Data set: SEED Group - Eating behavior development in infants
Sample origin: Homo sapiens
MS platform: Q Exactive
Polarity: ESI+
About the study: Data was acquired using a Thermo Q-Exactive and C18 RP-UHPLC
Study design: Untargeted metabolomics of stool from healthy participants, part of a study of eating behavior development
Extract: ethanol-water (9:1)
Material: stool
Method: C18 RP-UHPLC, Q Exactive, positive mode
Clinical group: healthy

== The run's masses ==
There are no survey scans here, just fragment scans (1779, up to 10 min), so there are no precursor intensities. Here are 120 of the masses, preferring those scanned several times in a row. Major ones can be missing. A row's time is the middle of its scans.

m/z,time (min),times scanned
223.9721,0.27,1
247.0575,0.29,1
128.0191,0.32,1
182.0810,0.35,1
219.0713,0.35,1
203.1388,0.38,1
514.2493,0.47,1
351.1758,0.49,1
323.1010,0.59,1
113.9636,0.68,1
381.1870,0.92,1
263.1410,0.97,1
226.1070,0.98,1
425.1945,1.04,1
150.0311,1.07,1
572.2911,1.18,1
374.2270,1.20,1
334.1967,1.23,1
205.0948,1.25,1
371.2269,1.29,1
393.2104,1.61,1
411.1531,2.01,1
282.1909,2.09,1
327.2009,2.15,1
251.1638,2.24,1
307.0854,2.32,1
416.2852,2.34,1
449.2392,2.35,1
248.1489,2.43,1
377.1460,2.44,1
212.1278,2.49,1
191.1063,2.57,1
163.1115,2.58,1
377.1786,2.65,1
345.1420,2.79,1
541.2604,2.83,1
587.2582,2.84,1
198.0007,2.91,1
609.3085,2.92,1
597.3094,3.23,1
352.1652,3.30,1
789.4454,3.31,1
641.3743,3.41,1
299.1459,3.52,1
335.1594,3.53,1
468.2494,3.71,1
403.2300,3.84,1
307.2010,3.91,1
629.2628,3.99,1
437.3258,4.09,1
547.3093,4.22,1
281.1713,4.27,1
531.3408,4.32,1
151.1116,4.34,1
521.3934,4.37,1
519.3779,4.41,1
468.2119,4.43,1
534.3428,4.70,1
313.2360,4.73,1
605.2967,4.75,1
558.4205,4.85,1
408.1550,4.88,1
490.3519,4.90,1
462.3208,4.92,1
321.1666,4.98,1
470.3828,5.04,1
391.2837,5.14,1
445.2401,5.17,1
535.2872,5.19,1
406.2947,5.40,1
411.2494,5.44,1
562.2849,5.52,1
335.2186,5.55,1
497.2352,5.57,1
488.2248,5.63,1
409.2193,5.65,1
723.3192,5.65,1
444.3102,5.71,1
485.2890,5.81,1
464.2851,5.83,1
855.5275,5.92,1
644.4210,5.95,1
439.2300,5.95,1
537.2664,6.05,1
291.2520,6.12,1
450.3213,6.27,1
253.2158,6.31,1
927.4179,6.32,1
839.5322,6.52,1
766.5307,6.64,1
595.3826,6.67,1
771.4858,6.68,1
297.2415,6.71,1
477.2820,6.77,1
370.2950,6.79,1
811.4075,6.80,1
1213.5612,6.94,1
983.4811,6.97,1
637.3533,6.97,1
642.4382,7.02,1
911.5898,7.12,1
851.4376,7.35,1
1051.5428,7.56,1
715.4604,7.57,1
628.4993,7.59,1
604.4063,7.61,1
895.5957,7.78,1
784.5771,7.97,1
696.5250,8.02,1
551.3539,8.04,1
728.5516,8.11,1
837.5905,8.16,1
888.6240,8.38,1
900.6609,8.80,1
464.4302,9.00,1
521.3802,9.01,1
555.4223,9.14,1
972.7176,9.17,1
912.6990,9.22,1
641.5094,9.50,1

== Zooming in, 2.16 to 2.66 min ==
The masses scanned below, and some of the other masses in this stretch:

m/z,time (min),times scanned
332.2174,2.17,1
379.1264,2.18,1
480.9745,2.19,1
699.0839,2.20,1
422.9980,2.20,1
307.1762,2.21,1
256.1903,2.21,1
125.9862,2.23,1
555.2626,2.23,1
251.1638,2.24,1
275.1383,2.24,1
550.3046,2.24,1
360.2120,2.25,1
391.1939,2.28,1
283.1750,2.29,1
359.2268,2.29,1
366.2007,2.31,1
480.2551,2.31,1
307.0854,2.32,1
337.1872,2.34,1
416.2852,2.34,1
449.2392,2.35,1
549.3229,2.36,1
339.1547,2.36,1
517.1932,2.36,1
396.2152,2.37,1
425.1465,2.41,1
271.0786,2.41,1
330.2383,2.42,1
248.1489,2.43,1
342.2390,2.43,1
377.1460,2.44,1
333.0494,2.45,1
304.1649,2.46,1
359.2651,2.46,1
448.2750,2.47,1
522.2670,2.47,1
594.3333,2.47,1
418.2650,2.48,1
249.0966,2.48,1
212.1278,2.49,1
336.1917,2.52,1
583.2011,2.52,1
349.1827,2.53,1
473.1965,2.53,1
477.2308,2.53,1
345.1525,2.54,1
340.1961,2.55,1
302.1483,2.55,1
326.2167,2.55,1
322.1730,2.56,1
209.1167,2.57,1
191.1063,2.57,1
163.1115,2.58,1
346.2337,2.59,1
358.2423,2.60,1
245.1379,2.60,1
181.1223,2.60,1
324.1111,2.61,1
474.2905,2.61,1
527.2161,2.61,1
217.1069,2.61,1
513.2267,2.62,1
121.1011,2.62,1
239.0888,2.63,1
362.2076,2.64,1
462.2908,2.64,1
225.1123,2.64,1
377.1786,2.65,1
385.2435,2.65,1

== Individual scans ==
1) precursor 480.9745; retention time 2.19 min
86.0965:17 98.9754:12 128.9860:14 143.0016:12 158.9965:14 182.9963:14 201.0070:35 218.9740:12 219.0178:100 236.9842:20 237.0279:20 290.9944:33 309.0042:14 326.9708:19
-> Small ions: 86.0965 C5H12N+. Often a marker: 86.0965 (leucine or isoleucine immonium); isomers are possible.

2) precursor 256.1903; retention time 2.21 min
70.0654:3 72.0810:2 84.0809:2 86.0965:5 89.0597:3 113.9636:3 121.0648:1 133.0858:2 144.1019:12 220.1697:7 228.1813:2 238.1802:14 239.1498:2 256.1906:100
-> C14H26NO3+; most likely C14H25NO3 as [M+H]+. No structure assigned.
Annotated peaks: 70.0654 = C4H8N+ loss of C10H18O3 | 72.0810 = C4H10N+ loss of C10H16O3 | 84.0809 = C5H10N+ loss of C9H16O3 | 86.0965 = C5H12N+ loss of C9H14O3 | 121.0648 = C8H9O+ | 144.1019 = C7H14NO2+ loss of C7H12O | 220.1697 = C14H22NO+ loss of 2 H2O | 238.1802 = C14H24NO2+ loss of H2O | 256.1906 = C14H26NO3+ (precursor)

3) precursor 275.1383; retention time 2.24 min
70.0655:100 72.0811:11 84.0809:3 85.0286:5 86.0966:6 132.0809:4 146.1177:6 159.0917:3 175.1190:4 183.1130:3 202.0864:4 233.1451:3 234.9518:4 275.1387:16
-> Ion formula C15H19N2O3+; adduct and structure open. Likely class: Carboxylic acids and derivatives.
Annotated peaks: 70.0655 = C4H8N+ | 72.0811 = C4H10N+ | 85.0286 = C4H5O2+ loss of C11H14N2O | 86.0966 = C5H12N+ loss of C10H7NO3 | 275.1387 = C15H19N2O3+ (precursor)

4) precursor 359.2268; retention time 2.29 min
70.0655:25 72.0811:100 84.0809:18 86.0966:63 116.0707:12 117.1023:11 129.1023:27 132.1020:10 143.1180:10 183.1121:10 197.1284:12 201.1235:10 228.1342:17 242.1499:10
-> C16H31N4O5+; most likely C16H30N4O5 as [M+H]+. No structure assigned.
Annotated peaks: 70.0655 = C4H8N+ | 72.0811 = C4H10N+ | 84.0809 = C5H10N+ | 86.0966 = C5H12N+ | 116.0707 = C5H10NO2+ | 117.1023 = C5H13N2O+ | 129.1023 = C6H13N2O+ | 132.1020 = C6H14NO2+ | 143.1180 = C7H15N2O+ | 183.1121 = C9H15N2O2+ loss of C7H16N2O3 | 197.1284 = C10H17N2O2+ loss of C6H14N2O3 | 201.1235 = C9H17N2O3+ loss of C7H14N2O2 | 228.1342 = C10H18N3O3+ loss of C6H13NO2 | 242.1499 = C11H20N3O3+ loss of C5H11NO2

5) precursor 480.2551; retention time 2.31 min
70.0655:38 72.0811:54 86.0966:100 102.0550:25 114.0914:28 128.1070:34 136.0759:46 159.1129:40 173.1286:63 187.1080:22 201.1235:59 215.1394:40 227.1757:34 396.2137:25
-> Ion formula probably C20H38N3O10+. This ion alone may not settle the call.
Annotated peaks: 70.0655 = C4H8N+ | 72.0811 = C4H10N+ | 86.0966 = C5H12N+ | 102.0550 = C4H8NO2+ | 114.0914 = C6H12NO+ | 128.1070 = C7H14NO+ | 136.0759 = C8H10NO+ | 159.1129 = C7H15N2O2+ | 173.1286 = C8H17N2O2+ | 187.1080 = C8H15N2O3+ | 201.1235 = C9H17N2O3+ | 215.1394 = C10H19N2O3+ | 227.1757 = C12H23N2O2+ | 396.2137 = C19H30N3O6+

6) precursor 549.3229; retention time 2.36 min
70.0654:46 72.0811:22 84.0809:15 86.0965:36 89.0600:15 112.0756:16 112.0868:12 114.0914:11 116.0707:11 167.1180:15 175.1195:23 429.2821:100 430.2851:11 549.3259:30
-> Small ions: 167.1180 C9H15N2O+, 116.0707 C5H10NO2+, 114.0914 C6H12NO+, 89.0600 C4H9O2+, 86.0965 C5H12N+, 84.0809 C5H10N+, 72.0811 C4H10N+, 70.0654 C4H8N+. Often a marker: 89.0600 (polyethylene glycol unit), 86.0965 (leucine or isoleucine immonium), 84.0809 (lysine or pipecolate immonium); isomers are possible.

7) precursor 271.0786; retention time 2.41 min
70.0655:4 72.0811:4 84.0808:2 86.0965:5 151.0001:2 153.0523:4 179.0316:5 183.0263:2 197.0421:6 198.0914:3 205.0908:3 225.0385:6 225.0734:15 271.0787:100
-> Mass differences fit CH2O2 to 225.0734. Small ions: 84.0808 C5H10N+, 70.0655 C4H8N+. Often a marker: 70.0655 (proline immonium); isomers are possible.

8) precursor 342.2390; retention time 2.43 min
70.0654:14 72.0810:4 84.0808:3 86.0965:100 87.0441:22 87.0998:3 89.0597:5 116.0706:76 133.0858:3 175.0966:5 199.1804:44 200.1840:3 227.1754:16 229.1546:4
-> Tentatively Ile-Ile-Pro, CCC(C)C(N)C(=O)NC(C(=O)N1CCCC1C(=O)O)C(C)CC or a related isomer (C17H31N3O4, [M+H]+). Likely class: Carboxylic acids and derivatives.
Annotated peaks: 70.0654 = C4H8N+ | 72.0810 = C4H10N+ | 86.0965 = C5H12N+ | 87.0441 = C4H7O2+ | 116.0706 = C5H10NO2+ | 175.0966 = C8H15O4+ loss of C9H17N3 | 199.1804 = C11H23N2O+ loss of C6H9NO3 | 227.1754 = C12H23N2O2+ loss of C5H9NO2
Structure candidates for C17H31N3O4 [M+H]+, most likely first: 0.25 Ile-Ile-Pro, CCC(C)C(N)C(=O)NC(C(=O)N1CCCC1C(=O)O)C(C)CC | 0.08 Ile-Leu-Pro, CCC(C)C(N)C(=O)NC(CC(C)C)C(=O)N1CCCC1C(=O)O | 0.05 Leu-Ile-Pro, CCC(C)C(NC(=O)C(N)CC(C)C)C(=O)N1CCCC1C(=O)O | 0.05 Leu-Leu-Pro, CC(C)CC(N)C(=O)NC(CC(C)C)C(=O)N1CCCC1C(=O)O | 0.57 none of these

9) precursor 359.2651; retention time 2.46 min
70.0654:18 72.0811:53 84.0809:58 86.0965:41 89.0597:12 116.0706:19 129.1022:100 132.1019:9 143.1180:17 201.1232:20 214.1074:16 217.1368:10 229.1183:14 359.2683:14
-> Elutes with scan 8, and together they fit one molecule, C17H31N3O4, as [M+H]+ there and [M+NH4]+ here. So this ion is probably C17H35N4O4+.
Annotated peaks: 70.0654 = C4H8N+ | 72.0811 = C4H10N+ | 84.0809 = C5H10N+ | 86.0965 = C5H12N+ | 116.0706 = C5H10NO2+ | 129.1022 = C6H13N2O+ | 132.1019 = C6H14NO2+ | 143.1180 = C7H15N2O+ | 201.1232 = C9H17N2O3+ loss of C8H18N2O | 214.1074 = C10H16NO4+ loss of C7H19N3 | 229.1183 = C10H17N2O4+ loss of C7H18N2 | 359.2683 = C17H35N4O4+ (precursor)
Structure candidates for C17H34N4O4 [M+H]+, most likely first: 0.16 Lys-Val-Ile, CCC(C)C(NC(=O)C(NC(=O)C(N)CCCCN)C(C)C)C(=O)O | 0.05 Lys-Val-Leu, CC(C)CC(NC(=O)C(NC(=O)C(N)CCCCN)C(C)C)C(=O)O | 0.04 Lys-Ile-Val, CCC(C)C(NC(=O)C(N)CCCCN)C(=O)NC(C(=O)O)C(C)C | 0.75 none of these

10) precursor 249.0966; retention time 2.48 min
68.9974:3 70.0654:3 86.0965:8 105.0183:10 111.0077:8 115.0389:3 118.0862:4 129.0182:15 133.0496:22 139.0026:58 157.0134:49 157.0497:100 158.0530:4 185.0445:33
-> C10H17O7+; most likely C10H16O7 as [M+H]+. No structure assigned.
Annotated peaks: 105.0183 = C3H5O4+ loss of C7H12O3 | 111.0077 = C5H3O3+ | 129.0182 = C5H5O4+ loss of C5H12O3 | 133.0496 = C5H9O4+ loss of C5H8O3 | 157.0497 = C7H9O4+ loss of C3H8O3 | 185.0445 = C8H9O5+

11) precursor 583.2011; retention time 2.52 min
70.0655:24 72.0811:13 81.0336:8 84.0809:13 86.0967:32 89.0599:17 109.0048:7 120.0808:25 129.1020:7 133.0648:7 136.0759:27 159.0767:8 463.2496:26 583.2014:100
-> Ion formula probably C23H36KN4O11+. This ion alone may not settle the call.
Annotated peaks: 70.0655 = C4H8N+ | 72.0811 = C4H10N+ | 81.0336 = C5H5O+ | 84.0809 = C5H10N+ | 86.0967 = C5H12N+ | 89.0599 = C4H9O2+ | 109.0048 = C4H6KO+ | 120.0808 = C8H10N+ | 129.1020 = C6H13N2O+ | 133.0648 = C9H9O+ | 136.0759 = C8H10NO+ | 159.0767 = C6H11N2O3+ | 583.2014 = C23H36KN4O11+ (precursor)

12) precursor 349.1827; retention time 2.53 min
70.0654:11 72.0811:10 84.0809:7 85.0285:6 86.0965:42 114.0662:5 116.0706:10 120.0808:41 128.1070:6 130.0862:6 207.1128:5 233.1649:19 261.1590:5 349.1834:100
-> Small ions: 128.1070 C7H14NO+, 120.0808 C8H10N+, 116.0706 C5H10NO2+, 86.0965 C5H12N+, 85.0285 C4H5O2+, 84.0809 C5H10N+, 72.0811 C4H10N+, 70.0654 C4H8N+. Often a marker: 120.0808 (phenylalanine immonium), 86.0965 (leucine or isoleucine immonium), 84.0809 (lysine or pipecolate immonium); isomers are possible.

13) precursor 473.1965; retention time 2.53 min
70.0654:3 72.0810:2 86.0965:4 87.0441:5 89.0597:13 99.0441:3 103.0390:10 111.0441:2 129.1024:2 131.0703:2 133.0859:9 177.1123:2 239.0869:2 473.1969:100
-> Small ions: 129.1024 C6H13N2O+, 111.0441 C6H7O2+, 103.0390 C4H7O3+, 99.0441 C5H7O2+, 89.0597 C4H9O2+, 87.0441 C4H7O2+, 86.0965 C5H12N+, 72.0810 C4H10N+, 70.0654 C4H8N+. Often a marker: 89.0597 (polyethylene glycol unit), 86.0965 (leucine or isoleucine immonium), 70.0654 (proline immonium); isomers are possible. Candidate ion formulas, none certain: C17H33N2O13+, score 0.37.

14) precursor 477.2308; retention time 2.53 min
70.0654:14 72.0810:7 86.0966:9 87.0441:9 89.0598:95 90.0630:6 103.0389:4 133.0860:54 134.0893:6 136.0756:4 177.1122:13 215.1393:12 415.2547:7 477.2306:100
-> Ion formula C21H34N4NaO7+; adduct and structure open. This ion alone may not settle the call.
Annotated peaks: 70.0654 = C4H8N+ | 72.0810 = C4H10N+ | 86.0966 = C5H12N+ | 87.0441 = C4H7O2+ | 89.0598 = C4H9O2+ | 103.0389 = C4H7O3+ | 136.0756 = C8H10NO+ | 177.1122 = C8H17O4+ | 215.1393 = C10H19N2O3+ | 477.2306 = C21H34N4NaO7+ (precursor)

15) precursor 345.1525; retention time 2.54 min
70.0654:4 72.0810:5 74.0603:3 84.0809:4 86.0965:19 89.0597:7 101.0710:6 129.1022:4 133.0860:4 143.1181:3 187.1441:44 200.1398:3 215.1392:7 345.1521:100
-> Small ions: 143.1181 C7H15N2O+, 101.0710 C4H9N2O+, 89.0597 C4H9O2+, 86.0965 C5H12N+, 84.0809 C5H10N+, 74.0603 C3H8NO+, 72.0810 C4H10N+, 70.0654 C4H8N+. Often a marker: 89.0597 (polyethylene glycol unit), 86.0965 (leucine or isoleucine immonium); isomers are possible.

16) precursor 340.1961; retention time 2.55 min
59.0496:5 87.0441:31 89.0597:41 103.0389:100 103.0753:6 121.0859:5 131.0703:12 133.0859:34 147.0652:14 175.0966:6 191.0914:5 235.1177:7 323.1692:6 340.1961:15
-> [M+NH4]+ of C14H26O8; best candidate, uncertain: 1,4,7,10,13,16,19-heptaoxacyclohenicosan-2-one, O=C1COCCOCCOCCOCCOCCOCCO1.
Annotated peaks: 59.0496 = C3H7O+ | 87.0441 = C4H7O2+ | 89.0597 = C4H9O2+ | 103.0389 = C4H7O3+ | 103.0753 = C5H11O2+ | 121.0859 = C5H13O3+ | 131.0703 = C6H11O3+ | 147.0652 = C6H11O4+ loss of C8H19NO4 | 175.0966 = C8H15O4+ loss of C6H15NO4 | 191.0914 = C8H15O5+ loss of C6H15NO3 | 235.1177 = C10H19O6+ loss of C4H11NO2 | 323.1692 = C14H27O8+ loss of NH3 | 340.1961 = C14H30NO8+ (precursor)
Structure candidates for C14H26O8 [M+NH4]+, most likely first: 0.64 1,4,7,10,13,16,19-heptaoxacyclohenicosan-2-one, O=C1COCCOCCOCCOCCOCCOCCO1 | 0.36 none of these

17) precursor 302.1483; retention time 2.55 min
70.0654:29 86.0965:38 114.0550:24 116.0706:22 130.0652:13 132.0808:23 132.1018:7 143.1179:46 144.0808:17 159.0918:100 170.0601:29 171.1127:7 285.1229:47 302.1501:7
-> Likely trp-pro, NC(Cc1c[nH]c2ccccc12)C(=O)N1CCCC1C(=O)O or a close isomer (C16H19N3O3, [M+H]+).
Annotated peaks: 70.0654 = C4H8N+ | 86.0965 = C5H12N+ | 114.0550 = C5H8NO2+ loss of C11H12N2O | 116.0706 = C5H10NO2+ loss of C11H10N2O | 130.0652 = C9H8N+ loss of C7H12N2O3 | 132.0808 = C9H10N+ loss of C7H10N2O3 | 132.1018 = C6H14NO2+ loss of C10H6N2O | 143.1179 = C7H15N2O+ loss of C9H5NO2 | 144.0808 = C10H10N+ loss of C6H10N2O3 | 159.0918 = C10H11N2+ loss of C6H9NO3 | 170.0601 = C11H8NO+ loss of C5H12N2O2 | 171.1127 = C8H15N2O2+ loss of C8H5NO | 285.1229 = C16H17N2O3+ loss of NH3 | 302.1501 = C16H20N3O3+ (precursor)

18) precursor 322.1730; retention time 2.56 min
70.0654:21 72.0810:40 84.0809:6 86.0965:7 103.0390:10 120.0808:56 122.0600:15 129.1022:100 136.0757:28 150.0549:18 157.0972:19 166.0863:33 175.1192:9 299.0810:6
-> Tentatively Val-Gly-Phe, CC(C)C(N)C(=O)NCC(=O)NC(Cc1ccccc1)C(=O)O or a related isomer (C16H23N3O4, [M+H]+). Likely class: Polypeptides.
Annotated peaks: 70.0654 = C4H8N+ | 72.0810 = C4H10N+ | 84.0809 = C5H10N+ | 86.0965 = C5H12N+ | 103.0390 = C4H7O3+ | 120.0808 = C8H10N+ | 122.0600 = C7H8NO+ | 129.1022 = C6H13N2O+ loss of C10H11NO3 | 136.0757 = C8H10NO+ loss of C8H14N2O3 | 150.0549 = C8H8NO2+ loss of C8H16N2O2 | 157.0972 = C7H13N2O2+ loss of C9H11NO2 | 166.0863 = C9H12NO2+ loss of C7H12N2O2

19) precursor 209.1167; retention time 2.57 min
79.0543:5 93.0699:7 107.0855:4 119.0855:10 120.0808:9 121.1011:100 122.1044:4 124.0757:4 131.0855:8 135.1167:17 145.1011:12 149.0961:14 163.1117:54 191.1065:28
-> C12H17O3+; most likely C12H16O3 as [M+H]+. No structure assigned.
Annotated peaks: 79.0543 = C6H7+ loss of C6H10O3 | 93.0699 = C7H9+ loss of C5H8O3 | 107.0855 = C8H11+ loss of C4H6O3 | 119.0855 = C9H11+ loss of C3H6O3 | 121.1011 = C9H13+ loss of C3H4O3 | 131.0855 = C10H11+ loss of C2H6O3 | 135.1167 = C10H15+ loss of C2H2O3 | 145.1011 = C11H13+ loss of CH2O2 + H2O | 149.0961 = C10H13O+ loss of C2H4O2 | 163.1117 = C11H15O+ loss of CH2O2 | 191.1065 = C12H15O2+ loss of H2O

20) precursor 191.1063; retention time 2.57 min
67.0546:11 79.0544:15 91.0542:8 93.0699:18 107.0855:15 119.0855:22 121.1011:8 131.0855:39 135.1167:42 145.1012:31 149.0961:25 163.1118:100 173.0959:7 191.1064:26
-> Elutes with scan 19, and together they fit one molecule, C12H16O3, as [M+H]+ there and [M+H-H2O]+ here. The ion is then C12H15O2+.
Annotated peaks: 67.0546 = C5H7+ loss of C7H8O2 | 79.0544 = C6H7+ loss of C6H8O2 | 91.0542 = C7H7+ loss of C5H8O2 | 93.0699 = C7H9+ loss of C5H6O2 | 107.0855 = C8H11+ loss of C4H4O2 | 119.0855 = C9H11+ loss of C3H4O2 | 121.1011 = C9H13+ loss of C3H2O2 | 131.0855 = C10H11+ loss of C2H4O2 | 135.1167 = C10H15+ loss of C2O2 | 145.1012 = C11H13+ loss of CH2O2 | 149.0961 = C10H13O+ loss of C2H2O | 163.1118 = C11H15O+ loss of CO | 173.0959 = C12H13O+ loss of H2O | 191.1064 = C12H15O2+ (precursor)

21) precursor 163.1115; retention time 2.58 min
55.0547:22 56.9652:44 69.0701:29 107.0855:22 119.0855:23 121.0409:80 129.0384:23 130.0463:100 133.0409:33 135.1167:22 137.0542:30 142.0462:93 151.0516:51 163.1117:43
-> Ion formula C11H15O+; adduct and structure open. Some main peaks are unassigned, so the spectrum may be mixed.

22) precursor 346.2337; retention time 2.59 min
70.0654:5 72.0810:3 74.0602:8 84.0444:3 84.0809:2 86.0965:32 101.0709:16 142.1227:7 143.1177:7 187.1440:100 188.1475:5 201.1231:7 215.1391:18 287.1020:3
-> C16H32N3O5+; most likely C16H31N3O5 as [M+H]+. No structure assigned.
Annotated peaks: 70.0654 = C4H8N+ | 74.0602 = C3H8NO+ | 86.0965 = C5H12N+ | 101.0709 = C4H9N2O+ | 142.1227 = C8H16NO+ | 143.1177 = C7H15N2O+ | 187.1440 = C9H19N2O2+ loss of C7H13NO3 | 201.1231 = C9H17N2O3+ loss of C7H15NO2 | 215.1391 = C10H19N2O3+ loss of C6H13NO2
Structure candidates for C16H31N3O5 [M+H]+, most likely first: 0.13 Thr-Ile-Ile, CCC(C)C(NC(=O)C(NC(=O)C(N)C(C)O)C(C)CC)C(=O)O | 0.07 Thr-Ile-Leu, CCC(C)C(NC(=O)C(N)C(C)O)C(=O)NC(CC(C)C)C(=O)O | 0.05 Thr-Leu-Ile, CCC(C)C(NC(=O)C(CC(C)C)NC(=O)C(N)C(C)O)C(=O)O | 0.75 none of these

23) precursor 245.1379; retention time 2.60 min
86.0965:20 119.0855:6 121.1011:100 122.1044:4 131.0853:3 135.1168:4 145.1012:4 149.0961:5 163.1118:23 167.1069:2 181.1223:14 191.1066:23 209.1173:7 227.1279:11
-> Mass differences fit H2O to 227.1279, 3 H2O to 191.1066, CH2O2 + H2O to 181.1223. Small ions: 121.1011 C9H13+, 86.0965 C5H12N+. Often a marker: 86.0965 (leucine or isoleucine immonium); isomers are possible.

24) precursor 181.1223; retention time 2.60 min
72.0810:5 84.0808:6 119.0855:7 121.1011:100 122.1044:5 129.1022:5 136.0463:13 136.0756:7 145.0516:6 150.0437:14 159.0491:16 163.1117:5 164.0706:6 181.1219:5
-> Ion formula C11H17O2+; adduct and structure open.
Annotated peaks: 119.0855 = C9H11+ loss of C2H6O2 | 121.1011 = C9H13+ loss of C2H4O2 | 163.1117 = C11H15O+ loss of H2O | 181.1219 = C11H17O2+ (precursor)

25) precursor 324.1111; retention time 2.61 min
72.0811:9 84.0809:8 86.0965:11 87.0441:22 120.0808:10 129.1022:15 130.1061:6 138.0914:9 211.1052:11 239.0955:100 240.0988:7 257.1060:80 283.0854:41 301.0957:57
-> Ion formula probably C15H19ClN3O3+. This scan alone may not settle the call.
Annotated peaks: 72.0811 = C4H10N+ | 84.0809 = C5H10N+ | 86.0965 = C5H12N+ | 87.0441 = C4H7O2+ | 120.0808 = C8H10N+ | 129.1022 = C6H13N2O+ loss of C9H6ClNO2 | 138.0914 = C8H12NO+ loss of C7H7ClN2O2 | 239.0955 = C12H16ClN2O+ loss of C3H3NO2 | 257.1060 = C12H18ClN2O2+ loss of C3HNO | 283.0854 = C13H16ClN2O3+ loss of C2H3N

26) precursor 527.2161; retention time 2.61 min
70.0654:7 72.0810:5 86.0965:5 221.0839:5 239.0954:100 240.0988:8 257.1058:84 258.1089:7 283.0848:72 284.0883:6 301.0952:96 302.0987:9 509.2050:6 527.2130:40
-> Small ions: 70.0654 C4H8N+. Candidate ion formulas, none certain: C23H35N4O8S+, score 0.16.

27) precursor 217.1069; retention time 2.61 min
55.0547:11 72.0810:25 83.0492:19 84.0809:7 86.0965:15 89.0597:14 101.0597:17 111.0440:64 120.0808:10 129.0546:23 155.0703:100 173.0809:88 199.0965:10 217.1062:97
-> Mass differences fit C6H10O5 to 55.0547. Small ions: 120.0808 C8H10N+, 89.0597 C4H9O2+, 86.0965 C5H12N+, 84.0809 C5H10N+, 83.0492 C5H7O+, 72.0810 C4H10N+, 55.0547 C4H7+.

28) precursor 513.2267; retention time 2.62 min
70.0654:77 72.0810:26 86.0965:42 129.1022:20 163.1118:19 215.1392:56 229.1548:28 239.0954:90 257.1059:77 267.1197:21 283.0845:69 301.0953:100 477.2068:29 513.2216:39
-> Mass differences fit 2 H2O to 477.2068. Small ions: 163.1118 C11H15O+, 86.0965 C5H12N+, 72.0810 C4H10N+, 70.0654 C4H8N+. Often a marker: 86.0965 (leucine or isoleucine immonium), 70.0654 (proline immonium); isomers are possible.

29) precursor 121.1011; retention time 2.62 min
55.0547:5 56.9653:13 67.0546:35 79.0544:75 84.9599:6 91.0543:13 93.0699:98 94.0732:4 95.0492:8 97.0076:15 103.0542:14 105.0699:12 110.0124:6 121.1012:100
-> Ion formula C9H13+; adduct and structure open.
Annotated peaks: 55.0547 = C4H7+ loss of C5H6 | 67.0546 = C5H7+ loss of C4H6 | 79.0544 = C6H7+ loss of C3H6 | 91.0543 = C7H7+ loss of C2H6 | 93.0699 = C7H9+ loss of C2H4 | 105.0699 = C8H9+ loss of CH4 | 121.1012 = C9H13+ (precursor)

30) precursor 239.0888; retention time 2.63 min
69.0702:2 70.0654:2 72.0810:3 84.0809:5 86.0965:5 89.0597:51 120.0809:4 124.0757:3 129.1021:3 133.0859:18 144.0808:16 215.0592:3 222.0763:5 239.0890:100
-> Small ions: 144.0808 C10H10N+, 120.0809 C8H10N+, 89.0597 C4H9O2+, 86.0965 C5H12N+, 84.0809 C5H10N+, 72.0810 C4H10N+. Often a marker: 89.0597 (polyethylene glycol unit); isomers are possible.

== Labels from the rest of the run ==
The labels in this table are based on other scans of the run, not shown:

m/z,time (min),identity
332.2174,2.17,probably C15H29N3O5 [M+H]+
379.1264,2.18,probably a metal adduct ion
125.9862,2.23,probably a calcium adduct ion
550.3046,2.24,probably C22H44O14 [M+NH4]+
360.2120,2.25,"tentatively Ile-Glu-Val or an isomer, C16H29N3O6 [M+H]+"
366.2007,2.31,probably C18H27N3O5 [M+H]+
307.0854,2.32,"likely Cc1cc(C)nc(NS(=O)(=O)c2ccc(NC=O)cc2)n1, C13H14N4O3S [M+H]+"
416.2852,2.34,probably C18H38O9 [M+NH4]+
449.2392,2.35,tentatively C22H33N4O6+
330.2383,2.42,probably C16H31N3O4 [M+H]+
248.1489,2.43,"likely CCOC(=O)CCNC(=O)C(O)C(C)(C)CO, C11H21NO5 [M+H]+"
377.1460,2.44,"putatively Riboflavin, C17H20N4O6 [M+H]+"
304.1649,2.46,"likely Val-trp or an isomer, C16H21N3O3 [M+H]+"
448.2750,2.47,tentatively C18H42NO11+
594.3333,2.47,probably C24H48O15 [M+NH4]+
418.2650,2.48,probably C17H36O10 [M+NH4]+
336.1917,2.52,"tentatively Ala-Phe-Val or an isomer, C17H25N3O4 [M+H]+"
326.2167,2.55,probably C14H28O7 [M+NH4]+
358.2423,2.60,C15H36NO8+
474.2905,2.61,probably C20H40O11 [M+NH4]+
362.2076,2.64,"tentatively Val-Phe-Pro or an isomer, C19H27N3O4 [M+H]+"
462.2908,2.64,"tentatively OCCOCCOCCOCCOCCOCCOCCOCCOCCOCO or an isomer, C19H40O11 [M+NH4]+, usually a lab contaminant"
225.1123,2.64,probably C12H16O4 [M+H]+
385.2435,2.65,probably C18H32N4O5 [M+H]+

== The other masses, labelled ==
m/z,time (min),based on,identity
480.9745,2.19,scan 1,not assigned
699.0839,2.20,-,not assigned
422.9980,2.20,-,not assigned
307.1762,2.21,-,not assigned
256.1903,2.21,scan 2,probably C14H25NO3 [M+H]+
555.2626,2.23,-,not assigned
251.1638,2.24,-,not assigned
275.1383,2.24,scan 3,C15H19N2O3+
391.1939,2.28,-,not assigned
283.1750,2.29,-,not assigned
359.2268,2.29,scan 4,probably C16H30N4O5 [M+H]+
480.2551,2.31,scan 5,tentatively C20H38N3O10+
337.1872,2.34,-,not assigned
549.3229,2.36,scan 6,not assigned
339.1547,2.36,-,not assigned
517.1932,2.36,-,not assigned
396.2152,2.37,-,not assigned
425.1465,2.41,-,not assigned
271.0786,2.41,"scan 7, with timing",probably [M+Na]+ of the molecule that gives 249.0966 (C10H16O7)
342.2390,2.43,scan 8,"tentatively Ile-Ile-Pro or an isomer, C17H31N3O4 [M+H]+"
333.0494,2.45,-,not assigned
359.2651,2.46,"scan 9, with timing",probably [M+NH4]+ of the molecule that gives 342.2390 (tentatively Ile-Ile-Pro or an isomer)
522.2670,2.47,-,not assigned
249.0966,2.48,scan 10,probably C10H16O7 [M+H]+
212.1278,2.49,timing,probably [M+H-2H2O]+ of the molecule that gives 248.1489 (likely CCOC(=O)CCNC(=O)C(O)C(C)(C)CO)
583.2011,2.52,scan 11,tentatively C23H36KN4O11+
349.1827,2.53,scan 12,not assigned
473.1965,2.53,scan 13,not assigned
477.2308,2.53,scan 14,probably C21H34N4NaO7+
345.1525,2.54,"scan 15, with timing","probably [M+Na]+ of the molecule that gives 340.1961 (C14H26O8), usually a lab contaminant"
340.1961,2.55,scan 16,"tentatively 1,4,7,10,13,16,19-heptaoxacyclohenicosan-2-one, C14H26O8 [M+NH4]+, usually a lab contaminant"
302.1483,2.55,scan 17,"likely trp-pro or an isomer, C16H19N3O3 [M+H]+"
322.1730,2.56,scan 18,"tentatively Val-Gly-Phe or an isomer, C16H23N3O4 [M+H]+"
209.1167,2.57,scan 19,probably C12H16O3 [M+H]+
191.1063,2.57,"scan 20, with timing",probably [M+H-H2O]+ of the molecule that gives 209.1167 (C12H16O3)
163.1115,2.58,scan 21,probably C11H15O+ (the spectrum may be mixed)
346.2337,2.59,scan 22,probably C16H31N3O5 [M+H]+
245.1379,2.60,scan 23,not assigned
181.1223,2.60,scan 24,C11H17O2+
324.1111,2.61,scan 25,tentatively C15H19ClN3O3+
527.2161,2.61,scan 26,not assigned
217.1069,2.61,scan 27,not assigned
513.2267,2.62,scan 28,not assigned
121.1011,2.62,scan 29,C9H13+
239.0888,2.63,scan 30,not assigned
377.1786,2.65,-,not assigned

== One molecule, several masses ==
- At 2.43 min, 2 masses probably come from one molecule, likely CCOC(=O)CCNC(=O)C(O)C(C)(C)CO (C11H21NO5): 248.1489 [M+H]+ and 212.1278 [M+H-2H2O]+.
- At 2.43 min, 2 masses probably come from one molecule, tentatively Ile-Ile-Pro or an isomer (C17H31N3O4): 342.2390 [M+H]+ and 359.2651 [M+NH4]+.
- At 2.48 min, 2 masses probably come from one molecule, C10H16O7: 249.0966 [M+H]+ and 271.0786 [M+Na]+.
- At 2.55 min, 2 masses probably come from one molecule, tentatively 1,4,7,10,13,16,19-heptaoxacyclohenicosan-2-one (C14H26O8), usually a lab contaminant: 340.1961 [M+NH4]+ and 345.1525 [M+Na]+.
- At 2.57 min, 2 masses probably come from one molecule, C12H16O3: 209.1167 [M+H]+ and 191.1063 [M+H-H2O]+.